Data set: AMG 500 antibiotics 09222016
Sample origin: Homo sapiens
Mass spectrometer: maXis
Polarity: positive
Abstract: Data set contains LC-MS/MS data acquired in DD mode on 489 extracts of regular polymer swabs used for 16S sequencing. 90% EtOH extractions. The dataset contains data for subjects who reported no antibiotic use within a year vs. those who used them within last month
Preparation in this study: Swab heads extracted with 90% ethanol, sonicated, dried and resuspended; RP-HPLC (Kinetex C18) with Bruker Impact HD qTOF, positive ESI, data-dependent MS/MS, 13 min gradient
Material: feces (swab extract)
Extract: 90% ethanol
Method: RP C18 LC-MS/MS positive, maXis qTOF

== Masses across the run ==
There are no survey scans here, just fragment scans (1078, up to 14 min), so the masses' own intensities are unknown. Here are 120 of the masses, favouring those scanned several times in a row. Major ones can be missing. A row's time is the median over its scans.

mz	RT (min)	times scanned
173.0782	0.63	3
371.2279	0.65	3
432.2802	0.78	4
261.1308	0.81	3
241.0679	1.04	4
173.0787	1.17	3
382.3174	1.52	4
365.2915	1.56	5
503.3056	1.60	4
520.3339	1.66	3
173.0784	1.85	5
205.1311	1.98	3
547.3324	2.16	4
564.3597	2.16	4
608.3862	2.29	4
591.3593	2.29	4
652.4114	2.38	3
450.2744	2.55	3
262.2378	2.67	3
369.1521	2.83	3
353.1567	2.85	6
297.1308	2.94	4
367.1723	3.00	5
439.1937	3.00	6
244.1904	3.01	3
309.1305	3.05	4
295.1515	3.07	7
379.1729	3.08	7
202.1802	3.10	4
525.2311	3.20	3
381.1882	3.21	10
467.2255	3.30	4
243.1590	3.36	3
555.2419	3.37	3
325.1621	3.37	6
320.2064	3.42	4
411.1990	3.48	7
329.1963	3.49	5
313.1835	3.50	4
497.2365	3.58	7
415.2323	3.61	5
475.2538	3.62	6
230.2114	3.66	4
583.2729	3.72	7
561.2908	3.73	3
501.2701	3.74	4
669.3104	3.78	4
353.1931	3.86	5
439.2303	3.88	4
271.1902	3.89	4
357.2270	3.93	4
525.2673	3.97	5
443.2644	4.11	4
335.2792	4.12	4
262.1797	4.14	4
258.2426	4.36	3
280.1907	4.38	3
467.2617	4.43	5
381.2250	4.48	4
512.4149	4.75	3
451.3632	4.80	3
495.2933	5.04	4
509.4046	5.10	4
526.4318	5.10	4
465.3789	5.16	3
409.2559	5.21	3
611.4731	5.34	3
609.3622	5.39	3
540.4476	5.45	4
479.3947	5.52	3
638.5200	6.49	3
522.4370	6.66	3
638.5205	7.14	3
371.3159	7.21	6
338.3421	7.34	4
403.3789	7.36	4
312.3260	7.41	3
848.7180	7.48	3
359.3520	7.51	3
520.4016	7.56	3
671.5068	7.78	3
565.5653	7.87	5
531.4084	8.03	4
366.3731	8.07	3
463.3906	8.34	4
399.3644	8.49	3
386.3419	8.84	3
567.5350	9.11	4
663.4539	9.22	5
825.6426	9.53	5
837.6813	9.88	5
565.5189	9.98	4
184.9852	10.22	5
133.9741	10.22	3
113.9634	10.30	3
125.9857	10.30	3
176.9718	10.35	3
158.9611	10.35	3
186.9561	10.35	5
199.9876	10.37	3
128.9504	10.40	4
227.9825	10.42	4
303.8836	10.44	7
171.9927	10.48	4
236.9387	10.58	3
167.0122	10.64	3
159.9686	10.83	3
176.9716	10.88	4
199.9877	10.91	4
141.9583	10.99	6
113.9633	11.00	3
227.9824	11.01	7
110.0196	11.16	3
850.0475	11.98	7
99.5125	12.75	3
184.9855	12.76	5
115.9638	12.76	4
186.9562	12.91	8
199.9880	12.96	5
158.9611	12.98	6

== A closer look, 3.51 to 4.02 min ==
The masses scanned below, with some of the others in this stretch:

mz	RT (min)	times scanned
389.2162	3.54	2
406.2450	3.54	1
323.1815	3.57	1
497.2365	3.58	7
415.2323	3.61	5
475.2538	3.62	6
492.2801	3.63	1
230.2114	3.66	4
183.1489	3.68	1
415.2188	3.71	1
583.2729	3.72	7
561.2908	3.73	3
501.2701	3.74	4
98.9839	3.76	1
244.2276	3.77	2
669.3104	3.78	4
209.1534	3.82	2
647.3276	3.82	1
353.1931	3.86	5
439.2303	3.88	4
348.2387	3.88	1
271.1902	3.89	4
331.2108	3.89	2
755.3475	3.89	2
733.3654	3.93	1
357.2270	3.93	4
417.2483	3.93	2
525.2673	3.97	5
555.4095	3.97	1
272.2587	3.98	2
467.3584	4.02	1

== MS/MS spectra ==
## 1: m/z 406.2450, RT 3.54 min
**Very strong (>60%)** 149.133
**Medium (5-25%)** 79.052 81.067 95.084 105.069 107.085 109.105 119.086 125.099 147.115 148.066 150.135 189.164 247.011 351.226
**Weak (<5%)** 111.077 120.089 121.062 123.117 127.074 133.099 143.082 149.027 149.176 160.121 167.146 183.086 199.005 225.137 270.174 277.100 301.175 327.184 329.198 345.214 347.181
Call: Tentative composition C19H36NO8+. A better scan would help confirm this.
Peak formulas, by exact mass:
105.069 C8H9+
107.085 C8H11+
119.086 C9H11+
123.117 C9H15+
149.133 C11H17+
189.164 C14H21+

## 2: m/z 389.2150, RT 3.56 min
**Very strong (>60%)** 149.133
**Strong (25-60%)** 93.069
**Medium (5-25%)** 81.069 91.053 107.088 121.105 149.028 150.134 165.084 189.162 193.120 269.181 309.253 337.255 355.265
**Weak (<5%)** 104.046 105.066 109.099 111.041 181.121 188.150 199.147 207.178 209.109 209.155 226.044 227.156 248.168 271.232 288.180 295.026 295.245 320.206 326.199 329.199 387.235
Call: Fragments with one fitting formula: 149.133 C11H17+, 93.069 C7H9+. No formula scored well. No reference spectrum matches.

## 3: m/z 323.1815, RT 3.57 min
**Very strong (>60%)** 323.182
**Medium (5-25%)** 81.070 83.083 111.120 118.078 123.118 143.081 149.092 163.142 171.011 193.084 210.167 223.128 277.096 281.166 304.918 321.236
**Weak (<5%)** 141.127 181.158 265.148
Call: Fragments with one fitting formula: 149.092 C5H13N2O3+, 143.081 C6H11N2O2+, 81.070 C6H9+. No formula scored well. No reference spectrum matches.

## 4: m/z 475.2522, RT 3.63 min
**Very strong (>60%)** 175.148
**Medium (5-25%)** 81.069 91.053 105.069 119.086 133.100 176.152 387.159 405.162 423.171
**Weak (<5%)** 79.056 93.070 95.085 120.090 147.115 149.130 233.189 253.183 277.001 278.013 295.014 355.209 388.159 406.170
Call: Tentative composition C23H39O10+. Another ion of the same compound would help confirm this.
Peak formulas, by exact mass:
81.069 C6H9+
91.053 C7H7+
93.070 C7H9+
105.069 C8H9+
119.086 C9H11+
175.148 C13H19+
233.189 C16H25O+

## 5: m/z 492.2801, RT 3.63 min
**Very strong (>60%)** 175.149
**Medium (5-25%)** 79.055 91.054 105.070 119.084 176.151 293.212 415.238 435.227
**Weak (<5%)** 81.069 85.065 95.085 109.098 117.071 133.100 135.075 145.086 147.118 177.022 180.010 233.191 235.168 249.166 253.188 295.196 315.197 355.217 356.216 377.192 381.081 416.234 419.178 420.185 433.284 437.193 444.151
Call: Likely formula C23H38O10 ([M+NH4]+, ion C23H42NO10+). Likely class: Carboxylic acids and derivatives.
Ranked candidates for C23H38O10 [M+NH4]+:
(4,6,7,9-tetraacetyloxy-5-propyldecan-2-yl) acetate, CCCC(C(CC(C)OC(C)=O)OC(C)=O)C(OC(C)=O)C(CC(C)OC(C)=O)OC(C)=O 0.09
CCCC(CC(CC(CC(CC(C)OC(C)=O)OC(C)=O)OC(C)=O)OC(C)=O)OC(C)=O (in silico) 0.05
something else 0.86
Peak formulas, by exact mass:
79.055 C6H7+
85.065 C5H9O+
91.054 C7H7+
105.070 C8H9+
119.084 C9H11+
175.149 C13H19+
293.212 C18H29O3+

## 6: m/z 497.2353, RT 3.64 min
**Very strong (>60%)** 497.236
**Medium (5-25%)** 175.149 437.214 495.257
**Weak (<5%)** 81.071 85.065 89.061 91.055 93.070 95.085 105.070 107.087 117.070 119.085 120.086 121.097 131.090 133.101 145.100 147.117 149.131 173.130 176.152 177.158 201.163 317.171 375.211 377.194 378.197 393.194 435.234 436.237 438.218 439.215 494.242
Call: Appears at about the same time as scan 5, and together they fit one molecule, C23H38O10, as [M+NH4]+ there and [M+Na]+ here. So this ion is probably C23H38NaO10+.
Peak formulas, by exact mass:
81.071 C6H9+
85.065 C5H9O+
91.055 C7H7+
93.070 C7H9+
105.070 C8H9+
117.070 C9H9+
119.085 C9H11+
133.101 C10H13+
147.117 C11H15+
175.149 C13H19+
201.163 C15H21+
317.171 C17H26NaO4+
435.234 C22H36NaO7+ (CH2O3 lost)
437.214 C21H34NaO8+ (C2H4O2 lost)
497.236 precursor

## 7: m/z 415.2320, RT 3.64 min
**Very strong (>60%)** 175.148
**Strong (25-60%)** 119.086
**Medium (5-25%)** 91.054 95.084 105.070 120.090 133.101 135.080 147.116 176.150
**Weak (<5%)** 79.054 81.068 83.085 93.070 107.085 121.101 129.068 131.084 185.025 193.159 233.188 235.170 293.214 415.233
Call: Likely formula C21H34O8 ([M+H]+, ion C21H35O8+).
Ranked candidates for C21H34O8 [M+H]+:
CC(=O)OC(C)C=CC1=C(C)CC(OC2OC(CO)C(O)C(O)C2O)CC1(C)C (in silico) 0.11
something else 0.89
Peak formulas, by exact mass:
91.054 C7H7+
105.070 C8H9+
107.085 C8H11+
119.086 C9H11+
121.101 C9H13+
133.101 C10H13+
135.080 C9H11O+
147.116 C11H15+
175.148 C13H19+
193.159 C13H21O+
415.233 precursor

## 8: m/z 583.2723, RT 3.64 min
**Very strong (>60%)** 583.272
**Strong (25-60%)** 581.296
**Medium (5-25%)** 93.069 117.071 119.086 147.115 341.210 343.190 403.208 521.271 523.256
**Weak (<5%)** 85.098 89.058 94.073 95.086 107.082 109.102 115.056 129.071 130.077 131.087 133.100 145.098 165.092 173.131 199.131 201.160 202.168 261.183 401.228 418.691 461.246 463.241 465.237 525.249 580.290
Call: Tentative composition C27H44NaO12+. A better scan would help confirm this.
Peak formulas, by exact mass:
93.069 C7H9+
95.086 C7H11+
109.102 C8H13+
117.071 C9H9+
119.086 C9H11+
199.131 C9H20NaO3+
341.210 C20H30NaO3+
401.228 C22H34NaO5+
403.208 C21H32NaO6+
521.271 C26H42NaO9+ (CH2O3 lost)
523.256 C27H39O10+
583.272 precursor

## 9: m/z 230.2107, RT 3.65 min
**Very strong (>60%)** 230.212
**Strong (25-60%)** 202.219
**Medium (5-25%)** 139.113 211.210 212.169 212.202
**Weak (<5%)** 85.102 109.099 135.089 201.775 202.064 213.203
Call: Ion formula C13H28NO2+; adduct and structure open. A better scan would help confirm this.

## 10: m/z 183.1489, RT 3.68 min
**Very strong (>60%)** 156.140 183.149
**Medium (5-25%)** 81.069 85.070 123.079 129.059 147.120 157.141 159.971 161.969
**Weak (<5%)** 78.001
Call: Ion formula C10H19N2O+; adduct and structure open. A better scan would help confirm this. Some main peaks are unassigned, so the spectrum may be mixed.

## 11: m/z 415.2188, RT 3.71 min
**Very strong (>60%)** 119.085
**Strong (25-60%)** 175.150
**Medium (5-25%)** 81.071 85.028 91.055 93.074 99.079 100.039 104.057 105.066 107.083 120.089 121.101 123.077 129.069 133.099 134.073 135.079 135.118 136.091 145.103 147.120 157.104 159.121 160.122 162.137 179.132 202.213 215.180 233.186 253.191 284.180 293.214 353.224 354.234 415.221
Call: Fragments with one fitting formula: 121.101 C9H13+, 119.085 C9H11+, 100.039 C4H6NO2+, 91.055 C7H7+, 85.028 C4H5O2+. Often a marker: 91.055 (benzyl or tropylium); isomers are possible. No formula scored well. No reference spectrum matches.

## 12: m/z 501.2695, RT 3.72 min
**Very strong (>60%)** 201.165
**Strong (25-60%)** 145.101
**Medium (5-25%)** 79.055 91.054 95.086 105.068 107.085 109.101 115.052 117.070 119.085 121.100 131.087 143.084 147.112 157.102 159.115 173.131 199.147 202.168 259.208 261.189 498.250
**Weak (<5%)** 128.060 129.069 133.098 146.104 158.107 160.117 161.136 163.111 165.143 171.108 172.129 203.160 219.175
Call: Likely formula C25H40O10 ([M+H]+, ion C25H41O10+).
Peak formulas, by exact mass:
79.055 C6H7+
91.054 C7H7+
95.086 C7H11+
107.085 C8H11+
109.101 C8H13+
117.070 C9H9+
119.085 C9H11+
121.100 C9H13+
129.069 C10H9+
145.101 C11H13+
157.102 C12H13+
163.111 C11H15O+
201.165 C15H21+
219.175 C15H23O+

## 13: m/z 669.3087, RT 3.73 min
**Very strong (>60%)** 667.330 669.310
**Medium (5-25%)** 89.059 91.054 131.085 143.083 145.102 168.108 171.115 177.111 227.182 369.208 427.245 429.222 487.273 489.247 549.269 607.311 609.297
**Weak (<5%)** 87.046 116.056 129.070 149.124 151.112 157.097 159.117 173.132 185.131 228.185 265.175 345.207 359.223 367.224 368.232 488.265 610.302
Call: Tentative composition C31H50NaO14+. A better scan would help confirm this.

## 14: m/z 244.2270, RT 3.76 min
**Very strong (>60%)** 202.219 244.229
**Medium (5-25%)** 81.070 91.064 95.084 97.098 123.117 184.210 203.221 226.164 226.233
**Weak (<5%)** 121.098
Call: Tentative composition C14H30NO2+. A better scan would help confirm this.

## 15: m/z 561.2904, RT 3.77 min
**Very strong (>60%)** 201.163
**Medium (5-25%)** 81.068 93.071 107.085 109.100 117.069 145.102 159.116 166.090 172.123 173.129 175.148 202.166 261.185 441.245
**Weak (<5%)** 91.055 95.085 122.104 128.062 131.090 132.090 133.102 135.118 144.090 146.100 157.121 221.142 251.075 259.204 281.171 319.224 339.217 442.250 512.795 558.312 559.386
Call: Fragments with one fitting formula: 145.102 C11H13+, 107.085 C8H11+, 93.071 C7H9+. No formula scored well. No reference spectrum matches.

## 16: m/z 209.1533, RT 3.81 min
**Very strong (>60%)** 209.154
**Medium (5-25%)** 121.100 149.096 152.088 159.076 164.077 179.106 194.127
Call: Tentative composition C13H21O2+.

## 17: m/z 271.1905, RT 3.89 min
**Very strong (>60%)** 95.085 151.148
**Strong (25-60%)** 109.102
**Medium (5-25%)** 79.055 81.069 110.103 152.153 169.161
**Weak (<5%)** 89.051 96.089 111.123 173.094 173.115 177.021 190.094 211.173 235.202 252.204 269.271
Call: Likely formula C15H26O4 ([M+H]+, ion C15H27O4+).
Ranked candidates for C15H26O4 [M+H]+:
[(Z)-2-acetyloxyundec-5-enyl] acetate, CCCCCC=CCCC(COC(C)=O)OC(C)=O 0.08
CC(=O)OCCC1C(C)(C)CCCC1(C)OC(C)=O 0.04
CCCCCC=CCC(CCOC(C)=O)OC(C)=O (in silico) 0.03
something else 0.85
Peak formulas, by exact mass:
79.055 C6H7+
81.069 C6H9+
95.085 C7H11+
109.102 C8H13+
151.148 C11H19+

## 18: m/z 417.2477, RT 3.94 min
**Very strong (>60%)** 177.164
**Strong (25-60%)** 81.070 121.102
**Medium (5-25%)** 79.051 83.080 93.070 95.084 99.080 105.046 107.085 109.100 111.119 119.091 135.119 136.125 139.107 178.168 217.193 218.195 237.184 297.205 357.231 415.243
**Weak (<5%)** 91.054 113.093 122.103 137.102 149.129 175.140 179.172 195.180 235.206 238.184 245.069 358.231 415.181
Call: Likely formula C21H36O8 ([M+H]+, ion C21H37O8+).
Peak formulas, by exact mass:
81.070 C6H9+
91.054 C7H7+
93.070 C7H9+
99.080 C6H11O+
107.085 C8H11+
121.102 C9H13+
177.164 C13H21+
237.184 C15H25O2+
297.205 C17H29O4+

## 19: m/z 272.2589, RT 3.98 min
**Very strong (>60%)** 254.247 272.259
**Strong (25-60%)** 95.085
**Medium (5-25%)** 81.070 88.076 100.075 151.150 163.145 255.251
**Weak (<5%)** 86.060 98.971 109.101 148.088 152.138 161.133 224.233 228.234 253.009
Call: Ion formula C16H34NO2+; adduct and structure open.
Peak formulas, by exact mass:
81.070 C6H9+
88.076 C4H10NO+
95.085 C7H11+
100.075 C5H10NO+
109.101 C8H13+
254.247 C16H32NO+ (H2O lost)
272.259 precursor

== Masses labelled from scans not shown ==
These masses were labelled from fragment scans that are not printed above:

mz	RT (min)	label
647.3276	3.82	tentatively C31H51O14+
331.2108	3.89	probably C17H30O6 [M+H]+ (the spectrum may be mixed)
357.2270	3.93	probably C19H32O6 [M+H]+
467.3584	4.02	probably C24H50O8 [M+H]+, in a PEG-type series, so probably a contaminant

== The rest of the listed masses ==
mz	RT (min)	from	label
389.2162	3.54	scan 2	unknown
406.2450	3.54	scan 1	tentatively C19H36NO8+
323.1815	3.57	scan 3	unknown
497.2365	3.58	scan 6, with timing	probably [M+Na]+ of the molecule that gives 492.2801 (C23H38O10)
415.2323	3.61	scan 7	probably C21H34O8 [M+H]+
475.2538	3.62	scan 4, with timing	probably [M+H]+ of the molecule that gives 492.2801 (C23H38O10)
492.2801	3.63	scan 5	probably C23H38O10 [M+NH4]+
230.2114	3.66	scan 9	probably C13H28NO2+
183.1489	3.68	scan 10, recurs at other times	probably C10H19N2O+ (the spectrum may be mixed) (perhaps background, or a peak's tail)
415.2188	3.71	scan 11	unknown
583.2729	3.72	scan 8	tentatively C27H44NaO12+
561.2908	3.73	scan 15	unknown
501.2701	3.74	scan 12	probably C25H40O10 [M+H]+
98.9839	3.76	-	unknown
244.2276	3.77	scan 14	tentatively C14H30NO2+
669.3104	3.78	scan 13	tentatively C31H50NaO14+
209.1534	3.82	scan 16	tentatively C13H21O2+
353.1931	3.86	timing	probably [M+Na]+ of the molecule that gives 331.2108 (C17H30O6)
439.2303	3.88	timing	probably [M+Na]+ of the molecule that gives 417.2483 (C21H36O8)
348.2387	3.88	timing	probably [M+NH4]+ of the molecule that gives 331.2108 (C17H30O6)
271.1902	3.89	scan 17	probably C15H26O4 [M+H]+
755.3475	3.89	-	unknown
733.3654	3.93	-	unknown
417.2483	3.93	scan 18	probably C21H36O8 [M+H]+
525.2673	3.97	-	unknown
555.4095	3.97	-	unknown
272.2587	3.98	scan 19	C16H34NO2+

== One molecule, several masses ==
- At 3.63 min, 3 masses probably come from one molecule, C23H38O10: 492.2801 [M+NH4]+, 475.2538 [M+H]+ and 497.2365 [M+Na]+.
- At 3.89 min, 3 masses probably come from one molecule, C17H30O6: 331.2108 [M+H]+, 353.1931 [M+Na]+ and 348.2387 [M+NH4]+.
- At 3.93 min, 2 masses probably come from one molecule, C21H36O8: 417.2483 [M+H]+ and 439.2303 [M+Na]+.